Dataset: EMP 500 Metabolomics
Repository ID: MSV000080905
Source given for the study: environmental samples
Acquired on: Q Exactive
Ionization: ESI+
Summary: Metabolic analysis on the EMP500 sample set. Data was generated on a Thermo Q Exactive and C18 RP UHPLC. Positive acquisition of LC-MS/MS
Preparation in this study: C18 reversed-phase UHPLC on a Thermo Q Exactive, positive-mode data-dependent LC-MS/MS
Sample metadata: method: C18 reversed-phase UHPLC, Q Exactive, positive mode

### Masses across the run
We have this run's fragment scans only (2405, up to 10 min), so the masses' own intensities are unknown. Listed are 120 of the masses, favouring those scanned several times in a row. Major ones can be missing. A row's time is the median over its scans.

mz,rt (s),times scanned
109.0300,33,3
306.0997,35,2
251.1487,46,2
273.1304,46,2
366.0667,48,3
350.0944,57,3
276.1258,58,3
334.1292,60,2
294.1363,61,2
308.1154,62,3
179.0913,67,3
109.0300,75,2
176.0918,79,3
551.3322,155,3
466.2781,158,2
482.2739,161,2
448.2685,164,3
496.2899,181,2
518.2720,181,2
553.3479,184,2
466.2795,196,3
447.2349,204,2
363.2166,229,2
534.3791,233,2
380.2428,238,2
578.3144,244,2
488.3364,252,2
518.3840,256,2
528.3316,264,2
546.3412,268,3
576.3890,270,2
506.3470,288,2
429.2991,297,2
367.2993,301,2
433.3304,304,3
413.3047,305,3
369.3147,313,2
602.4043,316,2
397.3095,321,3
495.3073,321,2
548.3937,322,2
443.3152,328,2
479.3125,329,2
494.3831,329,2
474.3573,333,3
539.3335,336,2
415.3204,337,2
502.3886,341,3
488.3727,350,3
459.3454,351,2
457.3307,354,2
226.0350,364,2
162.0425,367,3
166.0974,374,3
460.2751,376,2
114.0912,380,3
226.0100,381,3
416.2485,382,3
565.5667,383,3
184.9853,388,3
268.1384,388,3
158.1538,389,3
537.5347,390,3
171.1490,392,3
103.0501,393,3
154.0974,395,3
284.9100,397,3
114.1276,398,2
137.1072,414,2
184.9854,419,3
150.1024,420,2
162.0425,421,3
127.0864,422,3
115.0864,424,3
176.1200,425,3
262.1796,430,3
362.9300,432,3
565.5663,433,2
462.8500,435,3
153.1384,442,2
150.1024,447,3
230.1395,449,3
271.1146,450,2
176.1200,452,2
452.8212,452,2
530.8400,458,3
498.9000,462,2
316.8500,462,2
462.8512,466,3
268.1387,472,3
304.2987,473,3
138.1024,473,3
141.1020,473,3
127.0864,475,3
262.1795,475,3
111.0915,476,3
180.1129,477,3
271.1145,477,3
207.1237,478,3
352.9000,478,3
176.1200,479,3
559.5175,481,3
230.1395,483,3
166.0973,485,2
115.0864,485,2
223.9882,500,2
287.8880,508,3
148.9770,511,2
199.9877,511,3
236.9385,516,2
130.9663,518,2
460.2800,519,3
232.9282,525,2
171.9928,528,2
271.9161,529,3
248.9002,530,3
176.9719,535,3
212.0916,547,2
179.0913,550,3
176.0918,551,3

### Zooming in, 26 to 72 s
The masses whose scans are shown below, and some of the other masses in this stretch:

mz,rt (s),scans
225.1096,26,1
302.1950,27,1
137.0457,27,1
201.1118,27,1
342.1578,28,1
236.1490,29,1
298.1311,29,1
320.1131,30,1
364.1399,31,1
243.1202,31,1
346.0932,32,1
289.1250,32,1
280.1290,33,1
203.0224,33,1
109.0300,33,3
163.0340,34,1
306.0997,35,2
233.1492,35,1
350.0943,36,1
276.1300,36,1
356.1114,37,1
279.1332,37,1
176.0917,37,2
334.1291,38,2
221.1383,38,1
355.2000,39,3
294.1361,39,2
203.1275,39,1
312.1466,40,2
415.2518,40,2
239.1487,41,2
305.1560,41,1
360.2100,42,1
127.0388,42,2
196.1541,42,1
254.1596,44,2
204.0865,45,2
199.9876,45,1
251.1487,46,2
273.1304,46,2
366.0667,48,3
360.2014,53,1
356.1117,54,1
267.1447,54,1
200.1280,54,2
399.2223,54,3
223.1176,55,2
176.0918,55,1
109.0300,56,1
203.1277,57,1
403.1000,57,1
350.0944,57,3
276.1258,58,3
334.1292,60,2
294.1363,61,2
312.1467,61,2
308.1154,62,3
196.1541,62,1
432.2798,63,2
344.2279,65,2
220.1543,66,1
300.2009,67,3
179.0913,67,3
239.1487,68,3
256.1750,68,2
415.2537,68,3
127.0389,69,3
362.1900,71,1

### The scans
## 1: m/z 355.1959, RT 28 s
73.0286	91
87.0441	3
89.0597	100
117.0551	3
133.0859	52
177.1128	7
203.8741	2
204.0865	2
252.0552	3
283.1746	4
Likely formula C15H30O9 ([M+H]+, ion C15H31O9+). Confidence 0.98. Class: Carboxylic acids and derivatives.
Structure candidates for C15H30O9 [M+H]+, most likely first:
- O=COCCOCCOCCOCCOCCOCCOCCO (in silico), p=0.22
- something else, p=0.78
Assigned peaks:
- 73.0286 C3H5O2+
- 89.0597 C4H9O2+
- 133.0859 C6H13O3+
- 177.1128 C8H17O4+

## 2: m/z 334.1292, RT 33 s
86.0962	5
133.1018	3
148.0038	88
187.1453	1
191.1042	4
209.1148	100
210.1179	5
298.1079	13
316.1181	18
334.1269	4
Likely formula C12H25NO6S ([M+Na]+, ion C12H25NNaO6S+). Confidence 0.86. Class: Fatty Acyls.
Assigned peaks:
- 86.0962 C5H12N+
- 209.1148 C10H18NaO3+
- 316.1181 C12H23NNaO5S+ (H2O lost)
- 334.1269 C12H25NNaO6S+ precursor

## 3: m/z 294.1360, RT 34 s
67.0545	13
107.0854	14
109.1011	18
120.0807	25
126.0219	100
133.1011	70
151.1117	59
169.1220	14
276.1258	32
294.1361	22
A weak lead: FA 10:1;O amide of taurine, C12H23NO5S, [M+H]+. Confidence 0.54.
Assigned peaks:
- 67.0545 C5H7+
- 107.0854 C8H11+
- 109.1011 C8H13+
- 120.0807 C8H10N+
- 126.0219 C2H8NO3S+
- 133.1011 C10H13+
- 151.1117 C10H15O+
- 169.1220 C10H17O2+
- 276.1258 C12H22NO4S+ (H2O lost)
- 294.1361 C12H24NO5S+ precursor

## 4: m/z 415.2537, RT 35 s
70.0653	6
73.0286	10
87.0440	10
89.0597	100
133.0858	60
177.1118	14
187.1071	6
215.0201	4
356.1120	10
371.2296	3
Formula C18H38O10, ion [M+H]+. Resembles Nonaethylene glycol (OCCOCCOCCOCCOCCOCCOCCOCCOCCO) but not peak for peak; possibly an isomer. Compound class: Organooxygen compounds.
Assigned peaks:
- 87.0440 C4H7O2+
- 89.0597 C4H9O2+
- 133.0858 C6H13O3+
- 177.1118 C8H17O4+

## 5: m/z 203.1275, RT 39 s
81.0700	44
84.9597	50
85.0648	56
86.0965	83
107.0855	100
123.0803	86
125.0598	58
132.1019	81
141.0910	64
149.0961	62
Losses from the precursor: 3 H2O to 149.0961. Low-mass fragments fit 141.0910 C8H13O2+, 132.1019 C6H14NO2+, 86.0965 C5H12N+, 85.0648 C5H9O+, 81.0700 C6H9+. Often a marker: 86.0965 (leucine or isoleucine immonium); isomers are possible.

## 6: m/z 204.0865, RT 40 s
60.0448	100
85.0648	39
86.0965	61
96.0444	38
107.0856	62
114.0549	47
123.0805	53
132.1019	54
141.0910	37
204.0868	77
The ion is C8H14NO5+. Confidence 0.99.
Assigned peaks:
- 60.0448 C2H6NO+
- 85.0648 C5H9O+
- 86.0965 C5H12N+
- 96.0444 C5H6NO+
- 114.0549 C5H8NO2+ (C3H6O3 lost)
- 132.1019 C6H14NO2+ (C2O3 lost)
- 204.0868 C8H14NO5+ precursor

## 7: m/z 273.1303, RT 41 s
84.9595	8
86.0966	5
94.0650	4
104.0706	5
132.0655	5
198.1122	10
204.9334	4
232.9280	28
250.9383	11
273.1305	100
Low-mass fragments fit 104.0706 C4H10NO2+, 94.0650 C6H8N+.

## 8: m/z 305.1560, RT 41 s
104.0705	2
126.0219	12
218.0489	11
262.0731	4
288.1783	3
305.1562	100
Best ion formula, uncertain: C12H26NaO7+. Another ion of the same compound would help confirm this.

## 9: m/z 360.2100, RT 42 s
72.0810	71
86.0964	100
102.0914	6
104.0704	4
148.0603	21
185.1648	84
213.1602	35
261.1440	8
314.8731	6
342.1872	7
Likely formula C16H29N3O6 ([M+H]+, ion C16H30N3O6+). Confidence 0.96. Class: Polypeptides.
Structure candidates for C16H29N3O6 [M+H]+, most likely first:
- Ile-Val-Glu, CCC(C)C(N)C(=O)NC(C(=O)NC(CCC(=O)O)C(=O)O)C(C)C, p=0.48
- Leu-Val-Glu, CC(C)CC(N)C(=O)NC(C(=O)NC(CCC(=O)O)C(=O)O)C(C)C, p=0.06
- Val-Ile-Glu, CCC(C)C(NC(=O)C(N)C(C)C)C(=O)NC(CCC(=O)O)C(=O)O, p=0.04
- something else, p=0.42
Assigned peaks:
- 72.0810 C4H10N+
- 86.0964 C5H12N+
- 102.0914 C5H12NO+
- 104.0704 C4H10NO2+
- 148.0603 C5H10NO4+
- 185.1648 C10H21N2O+
- 213.1602 C11H21N2O2+
- 261.1440 C11H21N2O5+ (C5H9NO lost)

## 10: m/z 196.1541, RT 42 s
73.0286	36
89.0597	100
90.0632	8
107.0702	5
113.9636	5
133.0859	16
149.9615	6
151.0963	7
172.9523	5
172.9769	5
[M+NH4]+ of C8H18O4; best candidate, uncertain: 2-[2-(2-Ethoxyethoxy)ethoxy]ethanol, CCOCCOCCOCCO. This scan alone may not settle the call. Confidence 0.70.
Structure candidates for C8H18O4 [M+NH4]+, most likely first:
- 2-[2-(2-Ethoxyethoxy)ethoxy]ethanol, CCOCCOCCOCCO, p=0.70
- something else, p=0.30
Assigned peaks:
- 73.0286 C3H5O2+
- 89.0597 C4H9O2+
- 107.0702 C4H11O3+ (C4H11NO lost)
- 133.0859 C6H13O3+
- 151.0963 C6H15O4+ (C2H7N lost)

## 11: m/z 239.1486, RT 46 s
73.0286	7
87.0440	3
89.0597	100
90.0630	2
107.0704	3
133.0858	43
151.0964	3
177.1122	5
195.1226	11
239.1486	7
The ion is C10H23O6+. Confidence 1.00. Class: Organooxygen compounds. Possibly formed in the source.
Assigned peaks:
- 73.0286 C3H5O2+
- 89.0597 C4H9O2+
- 133.0858 C6H13O3+
- 177.1122 C8H17O4+ (C2H6O2 lost)
- 195.1226 C8H19O5+ (C2H4O lost)
- 239.1486 C10H23O6+ precursor

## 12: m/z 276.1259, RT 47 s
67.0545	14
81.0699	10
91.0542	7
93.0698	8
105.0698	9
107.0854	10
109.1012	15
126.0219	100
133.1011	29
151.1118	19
The ion is C12H22NO4S+. Confidence 0.99. Class: Fatty Acyls.
Assigned peaks:
- 67.0545 C5H7+
- 81.0699 C6H9+
- 91.0542 C7H7+
- 93.0698 C7H9+
- 105.0698 C8H9+
- 107.0854 C8H11+
- 109.1012 C8H13+
- 126.0219 C2H8NO3S+
- 133.1011 C10H13+
- 151.1118 C10H15O+

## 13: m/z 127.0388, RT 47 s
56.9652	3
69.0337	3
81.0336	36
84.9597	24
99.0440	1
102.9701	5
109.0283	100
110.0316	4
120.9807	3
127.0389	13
The ion is C6H7O3+. Confidence 1.00.
Assigned peaks:
- 81.0336 C5H5O+ (CH2O2 lost)
- 109.0283 C6H5O2+ (H2O lost)
- 127.0389 C6H7O3+ precursor

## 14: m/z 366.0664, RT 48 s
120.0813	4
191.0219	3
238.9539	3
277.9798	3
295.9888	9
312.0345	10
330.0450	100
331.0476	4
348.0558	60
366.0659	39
Losses from the precursor: H2O to 348.0558, 2 H2O to 330.0450, 3 H2O to 312.0345. Ranked ion formulas (unconfirmed): C12H16NO12+, score 0.82; C16H17ClN3O3S+, score 0.13. Under C12H16NO12+: assigned product ions: 348.0558 C12H14NO11+, 330.0450 C12H12NO10+, 312.0345 C12H10NO9+, 295.9888 C7H6NO12+, 120.0813 C8H10N+.

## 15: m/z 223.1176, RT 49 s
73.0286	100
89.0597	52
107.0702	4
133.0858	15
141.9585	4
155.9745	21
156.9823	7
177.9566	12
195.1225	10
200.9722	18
Likely formula C9H18O6 ([M+H]+, ion C9H19O6+). Confidence 0.93. Class: Carboxylic acids and derivatives.
Structure candidates for C9H18O6 [M+H]+, most likely first:
- 2-[2-[2-(2-hydroxyethoxy)ethoxy]ethoxy]ethyl formate, O=COCCOCCOCCOCCO, p=0.63
- something else, p=0.37
Assigned peaks:
- 73.0286 C3H5O2+
- 89.0597 C4H9O2+
- 133.0858 C6H13O3+ (C3H6O3 lost)
- 195.1225 C8H19O5+ (CO lost)

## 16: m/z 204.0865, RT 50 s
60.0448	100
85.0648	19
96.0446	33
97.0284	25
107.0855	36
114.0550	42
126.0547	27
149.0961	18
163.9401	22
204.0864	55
The ion is C8H14NO5+. Confidence 1.00.
Assigned peaks:
- 60.0448 C2H6NO+
- 85.0648 C5H9O+
- 96.0446 C5H6NO+
- 97.0284 C5H5O2+
- 114.0550 C5H8NO2+ (C3H6O3 lost)
- 126.0547 C6H8NO2+ (C2H6O3 lost)
- 204.0864 C8H14NO5+ precursor

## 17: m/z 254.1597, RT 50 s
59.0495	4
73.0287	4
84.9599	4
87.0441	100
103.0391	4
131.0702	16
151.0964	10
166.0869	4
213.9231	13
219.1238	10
Likely formula C10H20O6 ([M+NH4]+, ion C10H24NO6+). Confidence 0.96.
Structure candidates for C10H20O6 [M+NH4]+, most likely first:
- O=CCOCCOCCOCCOCCO, p=0.07
- 2-[2-[2-(2-hydroxyethoxy)ethoxy]ethoxy]ethyl acetate, CC(=O)OCCOCCOCCOCCO (in silico), p=0.03
- something else, p=0.90
Assigned peaks:
- 59.0495 C3H7O+
- 73.0287 C3H5O2+
- 87.0441 C4H7O2+
- 131.0702 C6H11O3+
- 151.0964 C6H15O4+

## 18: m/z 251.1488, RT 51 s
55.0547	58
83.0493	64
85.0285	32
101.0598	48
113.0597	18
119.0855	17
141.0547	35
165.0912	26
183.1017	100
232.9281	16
Likely formula C11H22O6 ([M+H]+, ion C11H23O6+). Confidence 0.98.
Assigned peaks:
- 55.0547 C4H7+
- 83.0493 C5H7O+
- 85.0285 C4H5O2+
- 101.0598 C5H9O2+
- 113.0597 C6H9O2+
- 119.0855 C9H11+
- 165.0912 C10H13O2+
- 183.1017 C10H15O3+

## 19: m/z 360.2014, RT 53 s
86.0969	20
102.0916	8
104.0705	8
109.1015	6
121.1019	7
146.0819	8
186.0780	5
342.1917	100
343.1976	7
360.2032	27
Likely formula C17H29NO7 ([M+H]+, ion C17H30NO7+). This scan alone may not settle the call. Confidence 0.84.
Structure candidates for C17H29NO7 [M+H]+, most likely first:
- CC1(C)CC(OC(=O)CC(CC(=O)O)C(=O)O)CC(C)(C)N1CCO (in silico), p=0.11
- something else, p=0.89
Assigned peaks:
- 86.0969 C5H12N+
- 102.0916 C5H12NO+
- 104.0705 C4H10NO2+
- 109.1015 C8H13+
- 121.1019 C9H13+
- 146.0819 C6H12NO3+
- 342.1917 C17H28NO6+ (H2O lost)
- 360.2032 C17H30NO7+ precursor

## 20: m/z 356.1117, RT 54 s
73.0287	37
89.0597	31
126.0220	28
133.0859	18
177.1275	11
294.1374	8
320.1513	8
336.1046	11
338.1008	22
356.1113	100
Losses from the precursor: H2O to 338.1008. Low-mass fragments fit 133.0859 C6H13O3+, 89.0597 C4H9O2+, 73.0287 C3H5O2+. Often a marker: 133.0859 (polyethylene glycol unit), 89.0597 (polyethylene glycol unit); isomers are possible.

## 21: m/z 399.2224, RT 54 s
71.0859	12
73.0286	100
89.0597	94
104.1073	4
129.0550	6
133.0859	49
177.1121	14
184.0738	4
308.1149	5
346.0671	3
Likely formula C17H34O10 ([M+H]+, ion C17H35O10+). Confidence 0.93.
Structure candidates for C17H34O10 [M+H]+, most likely first:
- O=COCCOCCOCCOCCOCCOCCOCCOCCO (in silico), p=0.17
- O=C(O)CCOCCOCCOCCOCCOCCOCCOCCO, p=0.15
- something else, p=0.68
Assigned peaks:
- 71.0859 C5H11+
- 73.0286 C3H5O2+
- 89.0597 C4H9O2+
- 129.0550 C6H9O3+
- 133.0859 C6H13O3+
- 177.1121 C8H17O4+

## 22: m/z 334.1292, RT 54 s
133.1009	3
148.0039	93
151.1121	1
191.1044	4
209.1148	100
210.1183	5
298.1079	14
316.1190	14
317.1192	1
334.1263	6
Likely formula C12H25NO6S ([M+Na]+, ion C12H25NNaO6S+). Confidence 0.86. Class: Fatty Acyls.
Assigned peaks:
- 148.0039 C2H7NNaO3S+
- 209.1148 C10H18NaO3+
- 316.1190 C12H23NNaO5S+ (H2O lost)
- 334.1263 C12H25NNaO6S+ precursor

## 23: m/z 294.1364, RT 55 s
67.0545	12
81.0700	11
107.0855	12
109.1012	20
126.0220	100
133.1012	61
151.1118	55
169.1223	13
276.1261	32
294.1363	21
A weak lead: FA 10:1;O amide of taurine, C12H23NO5S, [M+H]+. Confidence 0.54.
Assigned peaks:
- 67.0545 C5H7+
- 81.0700 C6H9+
- 107.0855 C8H11+
- 109.1012 C8H13+
- 126.0220 C2H8NO3S+
- 133.1012 C10H13+
- 151.1118 C10H15O+
- 169.1223 C10H17O2+
- 276.1261 C12H22NO4S+ (H2O lost)
- 294.1363 C12H24NO5S+ precursor

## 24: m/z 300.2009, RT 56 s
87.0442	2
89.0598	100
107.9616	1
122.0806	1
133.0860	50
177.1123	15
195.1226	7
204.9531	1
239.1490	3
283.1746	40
Best structure, with high confidence: Hexaethylene glycol, OCCOCCOCCOCCOCCOCCO (C12H26O7, [M+NH4]+). Confidence 0.95. Class: Organooxygen compounds.
Structure candidates for C12H26O7 [M+NH4]+, most likely first:
- Hexaethylene glycol, OCCOCCOCCOCCOCCOCCO, p=0.95
- something else, p=0.05
Assigned peaks:
- 89.0598 C4H9O2+ (piece *CCOCCO)
- 133.0860 C6H13O3+ (piece *CCOCCOCCO)
- 195.1226 C8H19O5+ (piece *OCCOCCOCCOCCO)
- 283.1746 C12H27O7+ (NH3 lost)

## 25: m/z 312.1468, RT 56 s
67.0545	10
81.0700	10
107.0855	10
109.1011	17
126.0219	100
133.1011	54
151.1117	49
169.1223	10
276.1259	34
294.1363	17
Appears at about the same time as scan 22, and the two masses fit one molecule, C12H25NO6S, as [M+Na]+ there and [M+H]+ here. The ion is then C12H26NO6S+.
Assigned peaks:
- 67.0545 C5H7+
- 81.0700 C6H9+
- 107.0855 C8H11+
- 109.1011 C8H13+
- 126.0219 C2H8NO3S+
- 133.1011 C10H13+
- 151.1117 C10H15O+
- 169.1223 C10H17O2+
- 276.1259 C12H22NO4S+ (2 H2O lost)
- 294.1363 C12H24NO5S+ (H2O lost)

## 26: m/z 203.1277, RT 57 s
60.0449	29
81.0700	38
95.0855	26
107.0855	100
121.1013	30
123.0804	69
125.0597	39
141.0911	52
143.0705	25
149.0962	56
Likely formula C10H18O4 ([M+H]+, ion C10H19O4+). Confidence 0.80.
Assigned peaks:
- 81.0700 C6H9+
- 95.0855 C7H11+
- 107.0855 C8H11+
- 121.1013 C9H13+
- 123.0804 C8H11O+
- 125.0597 C7H9O2+
- 141.0911 C8H13O2+ (C2H6O2 lost)
- 143.0705 C7H11O3+ (C3H8O lost)
- 149.0962 C10H13O+ (3 H2O lost)

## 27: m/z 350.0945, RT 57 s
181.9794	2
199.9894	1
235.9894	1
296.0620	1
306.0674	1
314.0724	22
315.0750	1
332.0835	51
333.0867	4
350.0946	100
Losses from the precursor: H2O to 332.0835. Ranked ion formulas (unconfirmed): C20H17NO3P+, score 0.82; C21H17ClNO2+, score 0.09. If right, neutral C20H16NO3P, [M+H]+.

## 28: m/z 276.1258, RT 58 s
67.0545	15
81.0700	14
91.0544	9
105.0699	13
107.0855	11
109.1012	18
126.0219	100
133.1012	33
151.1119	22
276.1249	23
Appears at about the same time as scan 23, and together they fit one molecule, C12H23NO5S, as [M+H]+ there and [M+H-H2O]+ here. That would make the ion C12H22NO4S+.
Assigned peaks:
- 67.0545 C5H7+
- 81.0700 C6H9+
- 91.0544 C7H7+
- 105.0699 C8H9+
- 107.0855 C8H11+
- 109.1012 C8H13+
- 126.0219 C2H8NO3S+
- 133.1012 C10H13+
- 151.1119 C10H15O+
- 276.1249 C12H22NO4S+ precursor

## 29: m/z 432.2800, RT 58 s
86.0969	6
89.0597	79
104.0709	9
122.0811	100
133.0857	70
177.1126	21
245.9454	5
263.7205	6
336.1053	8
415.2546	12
The ion is C18H42NO10+. Another ion of the same compound would help confirm this. Confidence 0.95.
Assigned peaks:
- 89.0597 C4H9O2+
- 133.0857 C6H13O3+
- 177.1126 C8H17O4+
- 415.2546 C18H39O10+ (NH3 lost)

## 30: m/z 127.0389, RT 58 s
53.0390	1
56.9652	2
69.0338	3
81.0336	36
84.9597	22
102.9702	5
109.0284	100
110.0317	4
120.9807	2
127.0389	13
The ion is C6H7O3+. Confidence 1.00.
Assigned peaks:
- 81.0336 C5H5O+ (CH2O2 lost)
- 109.0284 C6H5O2+ (H2O lost)
- 127.0389 C6H7O3+ precursor

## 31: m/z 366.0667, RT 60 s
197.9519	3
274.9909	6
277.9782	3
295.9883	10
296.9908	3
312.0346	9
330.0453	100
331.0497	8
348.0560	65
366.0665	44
Formula only (level 4): ion C12H16NO12+; adduct uncertain.
Assigned peaks:
- 295.9883 C7H6NO12+ (C5H10 lost)
- 312.0346 C12H10NO9+ (3 H2O lost)
- 330.0453 C12H12NO10+ (2 H2O lost)
- 348.0560 C12H14NO11+ (H2O lost)
- 366.0665 C12H16NO12+ precursor

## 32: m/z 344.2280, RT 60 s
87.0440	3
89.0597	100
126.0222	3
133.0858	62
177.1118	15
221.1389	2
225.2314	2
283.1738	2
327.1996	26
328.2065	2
Best structure, with high confidence: heptaethylene glycol, OCCOCCOCCOCCOCCOCCOCCO (C14H30O8, [M+NH4]+). Confidence 0.96. Class: Organooxygen compounds.
Structure candidates for C14H30O8 [M+NH4]+, most likely first:
- heptaethylene glycol, OCCOCCOCCOCCOCCOCCOCCO, p=0.96
- something else, p=0.04
Assigned peaks:
- 89.0597 C4H9O2+ (piece *CCOCCO)
- 133.0858 C6H13O3+ (piece *CCOCCOCCO)
- 177.1118 C8H17O4+ (piece *CCOCCOCCOCCO)
- 327.1996 C14H31O8+ (NH3 lost)

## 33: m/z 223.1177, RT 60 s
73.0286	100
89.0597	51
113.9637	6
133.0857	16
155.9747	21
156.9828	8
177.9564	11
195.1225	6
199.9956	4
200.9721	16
Likely formula C9H18O6 ([M+H]+, ion C9H19O6+). Confidence 0.93. Class: Carboxylic acids and derivatives.
Structure candidates for C9H18O6 [M+H]+, most likely first:
- 2-[2-[2-(2-hydroxyethoxy)ethoxy]ethoxy]ethyl formate, O=COCCOCCOCCOCCO, p=0.63
- something else, p=0.37
Assigned peaks:
- 73.0286 C3H5O2+
- 89.0597 C4H9O2+
- 133.0857 C6H13O3+ (C3H6O3 lost)
- 195.1225 C8H19O5+ (CO lost)

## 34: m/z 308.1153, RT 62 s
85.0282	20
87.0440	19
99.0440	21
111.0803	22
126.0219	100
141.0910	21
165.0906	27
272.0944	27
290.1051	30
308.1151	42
Best ion formula, uncertain: C12H22NO6S+. Confidence 0.79.
Assigned peaks:
- 85.0282 C4H5O2+
- 87.0440 C4H7O2+
- 99.0440 C5H7O2+
- 111.0803 C7H11O+
- 126.0219 C2H8NO3S+
- 141.0910 C8H13O2+
- 165.0906 C10H13O2+
- 272.0944 C12H18NO4S+ (2 H2O lost)
- 290.1051 C12H20NO5S+ (H2O lost)
- 308.1151 C12H22NO6S+ precursor

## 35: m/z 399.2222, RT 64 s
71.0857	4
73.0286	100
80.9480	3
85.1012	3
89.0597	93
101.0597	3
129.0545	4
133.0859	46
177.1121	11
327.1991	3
Likely formula C17H34O10 ([M+H]+, ion C17H35O10+). Confidence 0.93.
Structure candidates for C17H34O10 [M+H]+, most likely first:
- O=COCCOCCOCCOCCOCCOCCOCCOCCO (in silico), p=0.17
- O=C(O)CCOCCOCCOCCOCCOCCOCCOCCO, p=0.15
- something else, p=0.68
Assigned peaks:
- 71.0857 C5H11+
- 73.0286 C3H5O2+
- 89.0597 C4H9O2+
- 133.0859 C6H13O3+
- 177.1121 C8H17O4+

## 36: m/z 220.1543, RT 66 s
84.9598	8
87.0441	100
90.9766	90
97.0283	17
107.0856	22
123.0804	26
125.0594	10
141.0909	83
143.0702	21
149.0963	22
Likely formula C10H18O4 ([M+NH4]+, ion C10H22NO4+). Confidence 0.96.
Assigned peaks:
- 87.0441 C4H7O2+
- 97.0283 C5H5O2+
- 107.0856 C8H11+
- 123.0804 C8H11O+
- 125.0594 C7H9O2+
- 141.0909 C8H13O2+
- 143.0702 C7H11O3+
- 149.0963 C10H13O+

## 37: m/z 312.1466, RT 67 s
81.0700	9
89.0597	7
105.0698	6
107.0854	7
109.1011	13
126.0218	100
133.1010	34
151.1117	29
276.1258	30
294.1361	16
This mass peaks at the same time as that of scan 22, and together they fit one molecule, C12H25NO6S, as [M+Na]+ there and [M+H]+ here. That would make the ion C12H26NO6S+.
Assigned peaks:
- 81.0700 C6H9+
- 89.0597 C4H9O2+
- 105.0698 C8H9+
- 107.0854 C8H11+
- 109.1011 C8H13+
- 126.0218 C2H8NO3S+
- 133.1010 C10H13+
- 151.1117 C10H15O+
- 276.1258 C12H22NO4S+ (2 H2O lost)
- 294.1361 C12H24NO5S+ (H2O lost)

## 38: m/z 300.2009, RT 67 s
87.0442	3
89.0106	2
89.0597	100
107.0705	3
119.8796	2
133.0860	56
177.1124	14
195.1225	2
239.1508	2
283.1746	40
Best structure, with high confidence: Hexaethylene glycol, OCCOCCOCCOCCOCCOCCO (C12H26O7, [M+NH4]+). Confidence 0.95. Class: Organooxygen compounds.
Structure candidates for C12H26O7 [M+NH4]+, most likely first:
- Hexaethylene glycol, OCCOCCOCCOCCOCCOCCO, p=0.95
- something else, p=0.05
Assigned peaks:
- 89.0597 C4H9O2+ (piece *CCOCCO)
- 133.0860 C6H13O3+ (piece *CCOCCOCCO)
- 283.1746 C12H27O7+ (NH3 lost)

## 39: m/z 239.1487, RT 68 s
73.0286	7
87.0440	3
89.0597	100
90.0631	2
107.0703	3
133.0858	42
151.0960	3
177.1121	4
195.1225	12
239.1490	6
The ion is C10H23O6+. Confidence 1.00. Class: Organooxygen compounds.
Assigned peaks:
- 73.0286 C3H5O2+
- 89.0597 C4H9O2+
- 133.0858 C6H13O3+
- 195.1225 C8H19O5+ (C2H4O lost)
- 239.1490 C10H23O6+ precursor

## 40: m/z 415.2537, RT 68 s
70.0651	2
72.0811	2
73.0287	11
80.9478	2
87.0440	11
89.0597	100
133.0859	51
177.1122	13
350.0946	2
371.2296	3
[M+H]+ of C18H38O10. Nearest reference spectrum Nonaethylene glycol, OCCOCCOCCOCCOCCOCCOCCOCCOCCO; the fit is partial, so an isomer is as likely. Compound class: Organic oxygen compounds > Organooxygen compounds.
Assigned peaks:
- 87.0440 C4H7O2+
- 89.0597 C4H9O2+
- 133.0859 C6H13O3+
- 177.1122 C8H17O4+

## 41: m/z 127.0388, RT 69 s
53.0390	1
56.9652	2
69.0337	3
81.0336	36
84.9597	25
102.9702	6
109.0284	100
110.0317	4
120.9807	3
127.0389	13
The ion is C6H7O3+. Confidence 1.00.
Assigned peaks:
- 81.0336 C5H5O+ (CH2O2 lost)
- 109.0284 C6H5O2+ (H2O lost)
- 127.0389 C6H7O3+ precursor

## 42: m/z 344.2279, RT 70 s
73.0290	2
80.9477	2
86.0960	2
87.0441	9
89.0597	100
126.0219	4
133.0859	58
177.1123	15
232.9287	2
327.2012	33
Best structure, with high confidence: heptaethylene glycol, OCCOCCOCCOCCOCCOCCOCCO (C14H30O8, [M+NH4]+). Confidence 0.95. Class: Organooxygen compounds.
Structure candidates for C14H30O8 [M+NH4]+, most likely first:
- heptaethylene glycol, OCCOCCOCCOCCOCCOCCOCCO, p=0.95
- something else, p=0.05
Assigned peaks:
- 87.0441 C4H7O2+
- 89.0597 C4H9O2+ (piece *CCOCCO)
- 133.0859 C6H13O3+ (piece *CCOCCOCCO)
- 177.1123 C8H17O4+ (piece *CCOCCOCCOCCO)
- 327.2012 C14H31O8+ (NH3 lost)

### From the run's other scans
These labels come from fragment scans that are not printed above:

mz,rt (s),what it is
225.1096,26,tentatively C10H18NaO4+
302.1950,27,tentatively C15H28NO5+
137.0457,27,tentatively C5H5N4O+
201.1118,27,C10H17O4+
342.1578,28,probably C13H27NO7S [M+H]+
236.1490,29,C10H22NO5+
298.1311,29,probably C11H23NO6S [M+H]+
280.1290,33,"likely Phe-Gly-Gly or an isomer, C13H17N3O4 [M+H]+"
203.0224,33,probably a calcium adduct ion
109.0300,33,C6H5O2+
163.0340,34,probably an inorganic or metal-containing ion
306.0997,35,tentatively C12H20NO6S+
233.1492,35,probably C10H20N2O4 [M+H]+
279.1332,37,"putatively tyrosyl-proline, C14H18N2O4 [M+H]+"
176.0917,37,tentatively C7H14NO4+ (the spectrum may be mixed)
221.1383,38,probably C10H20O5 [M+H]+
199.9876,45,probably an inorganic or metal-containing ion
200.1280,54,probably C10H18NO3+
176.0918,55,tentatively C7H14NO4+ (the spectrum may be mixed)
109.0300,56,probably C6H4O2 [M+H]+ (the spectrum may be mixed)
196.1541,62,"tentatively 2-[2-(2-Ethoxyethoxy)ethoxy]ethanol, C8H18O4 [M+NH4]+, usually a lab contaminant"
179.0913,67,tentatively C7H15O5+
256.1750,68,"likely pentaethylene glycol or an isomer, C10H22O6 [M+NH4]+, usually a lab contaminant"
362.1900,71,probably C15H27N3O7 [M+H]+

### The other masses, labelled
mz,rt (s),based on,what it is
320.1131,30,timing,probably [M+Na]+ of the molecule that gives 298.1311 (C11H23NO6S)
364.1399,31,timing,probably [M+Na]+ of the molecule that gives 342.1578 (C13H27NO7S)
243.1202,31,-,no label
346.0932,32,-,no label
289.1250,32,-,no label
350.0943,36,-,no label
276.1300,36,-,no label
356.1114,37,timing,probably [M+2Na-H]+ of the molecule that gives 334.1291 (C12H25NO6S)
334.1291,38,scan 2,probably C12H25NO6S [M+Na]+
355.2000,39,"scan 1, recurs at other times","probably C15H30O9 [M+H]+ (perhaps background, or a peak's tail)"
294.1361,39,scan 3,"tentatively FA 10:1;O amide of taurine, C12H23NO5S [M+H]+"
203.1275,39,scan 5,no label
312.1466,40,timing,probably [M+H]+ of the molecule that gives 334.1291 (C12H25NO6S)
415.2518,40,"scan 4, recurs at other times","tentatively Nonaethylene glycol or an isomer, C18H38O10 [M+H]+, usually a lab contaminant (perhaps background, or a peak's tail)"
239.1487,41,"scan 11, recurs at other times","C10H23O6+ (perhaps background, or a peak's tail)"
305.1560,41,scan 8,tentatively C12H26NaO7+
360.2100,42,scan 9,probably C16H29N3O6 [M+H]+
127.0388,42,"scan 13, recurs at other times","C6H7O3+ (perhaps background, or a peak's tail)"
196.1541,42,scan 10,"tentatively 2-[2-(2-Ethoxyethoxy)ethoxy]ethanol, C8H18O4 [M+NH4]+, usually a lab contaminant"
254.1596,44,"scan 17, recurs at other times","probably C10H20O6 [M+NH4]+ (perhaps background, or a peak's tail)"
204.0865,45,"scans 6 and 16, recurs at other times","C8H14NO5+ (perhaps background, or a peak's tail)"
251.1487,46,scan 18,probably C11H22O6 [M+H]+
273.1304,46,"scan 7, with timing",probably [M+Na]+ of the molecule that gives 251.1487 (C11H22O6)
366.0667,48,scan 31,C12H16NO12+
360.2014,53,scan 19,probably C17H29NO7 [M+H]+
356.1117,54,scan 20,no label
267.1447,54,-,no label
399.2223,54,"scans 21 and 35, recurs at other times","probably C17H34O10 [M+H]+ (perhaps background, or a peak's tail)"
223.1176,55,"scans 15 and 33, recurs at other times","probably C9H18O6 [M+H]+ (perhaps background, or a peak's tail)"
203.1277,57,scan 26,probably C10H18O4 [M+H]+
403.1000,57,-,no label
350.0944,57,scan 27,no label
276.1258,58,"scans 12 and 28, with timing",probably [M+H-H2O]+ of the molecule that gives 294.1363 (tentatively FA 10:1;O amide of taurine)
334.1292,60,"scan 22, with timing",probably [M+Na]+ of the molecule that gives 312.1467 (C12H25NO6S)
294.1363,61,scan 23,"tentatively FA 10:1;O amide of taurine, C12H23NO5S [M+H]+"
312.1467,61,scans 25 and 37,probably C12H25NO6S [M+H]+
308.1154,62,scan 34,tentatively C12H22NO6S+
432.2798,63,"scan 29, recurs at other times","probably C18H42NO10+ (perhaps background, or a peak's tail)"
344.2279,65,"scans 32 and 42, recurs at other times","heptaethylene glycol, C14H30O8 [M+NH4]+, usually a lab contaminant (perhaps background, or a peak's tail)"
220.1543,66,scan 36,probably C10H18O4 [M+NH4]+
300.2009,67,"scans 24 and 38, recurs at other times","Hexaethylene glycol, C12H26O7 [M+NH4]+, usually a lab contaminant (perhaps background, or a peak's tail)"
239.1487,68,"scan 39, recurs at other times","C10H23O6+ (perhaps background, or a peak's tail)"
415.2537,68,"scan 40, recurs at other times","tentatively Nonaethylene glycol or an isomer, C18H38O10 [M+H]+, usually a lab contaminant (perhaps background, or a peak's tail)"
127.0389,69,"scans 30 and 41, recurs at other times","C6H7O3+ (perhaps background, or a peak's tail)"

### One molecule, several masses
- At 28 s, 2 masses probably come from one molecule, C13H27NO7S: 342.1578 [M+H]+ and 364.1399 [M+Na]+.
- At 29 s, 2 masses probably come from one molecule, C11H23NO6S: 298.1311 [M+H]+ and 320.1131 [M+Na]+.
- At 38 s, 3 masses probably come from one molecule, C12H25NO6S: 334.1291 [M+Na]+, 312.1466 [M+H]+ and 356.1114 [M+2Na-H]+.
- At 46 s, 2 masses probably come from one molecule, C11H22O6: 251.1487 [M+H]+ and 273.1304 [M+Na]+.
- At 61 s, 2 masses probably come from one molecule, tentatively FA 10:1;O amide of taurine (C12H23NO5S): 294.1363 [M+H]+ and 276.1258 [M+H-H2O]+.
- At 61 s, 2 masses probably come from one molecule, C12H25NO6S: 312.1467 [M+H]+ and 334.1292 [M+Na]+.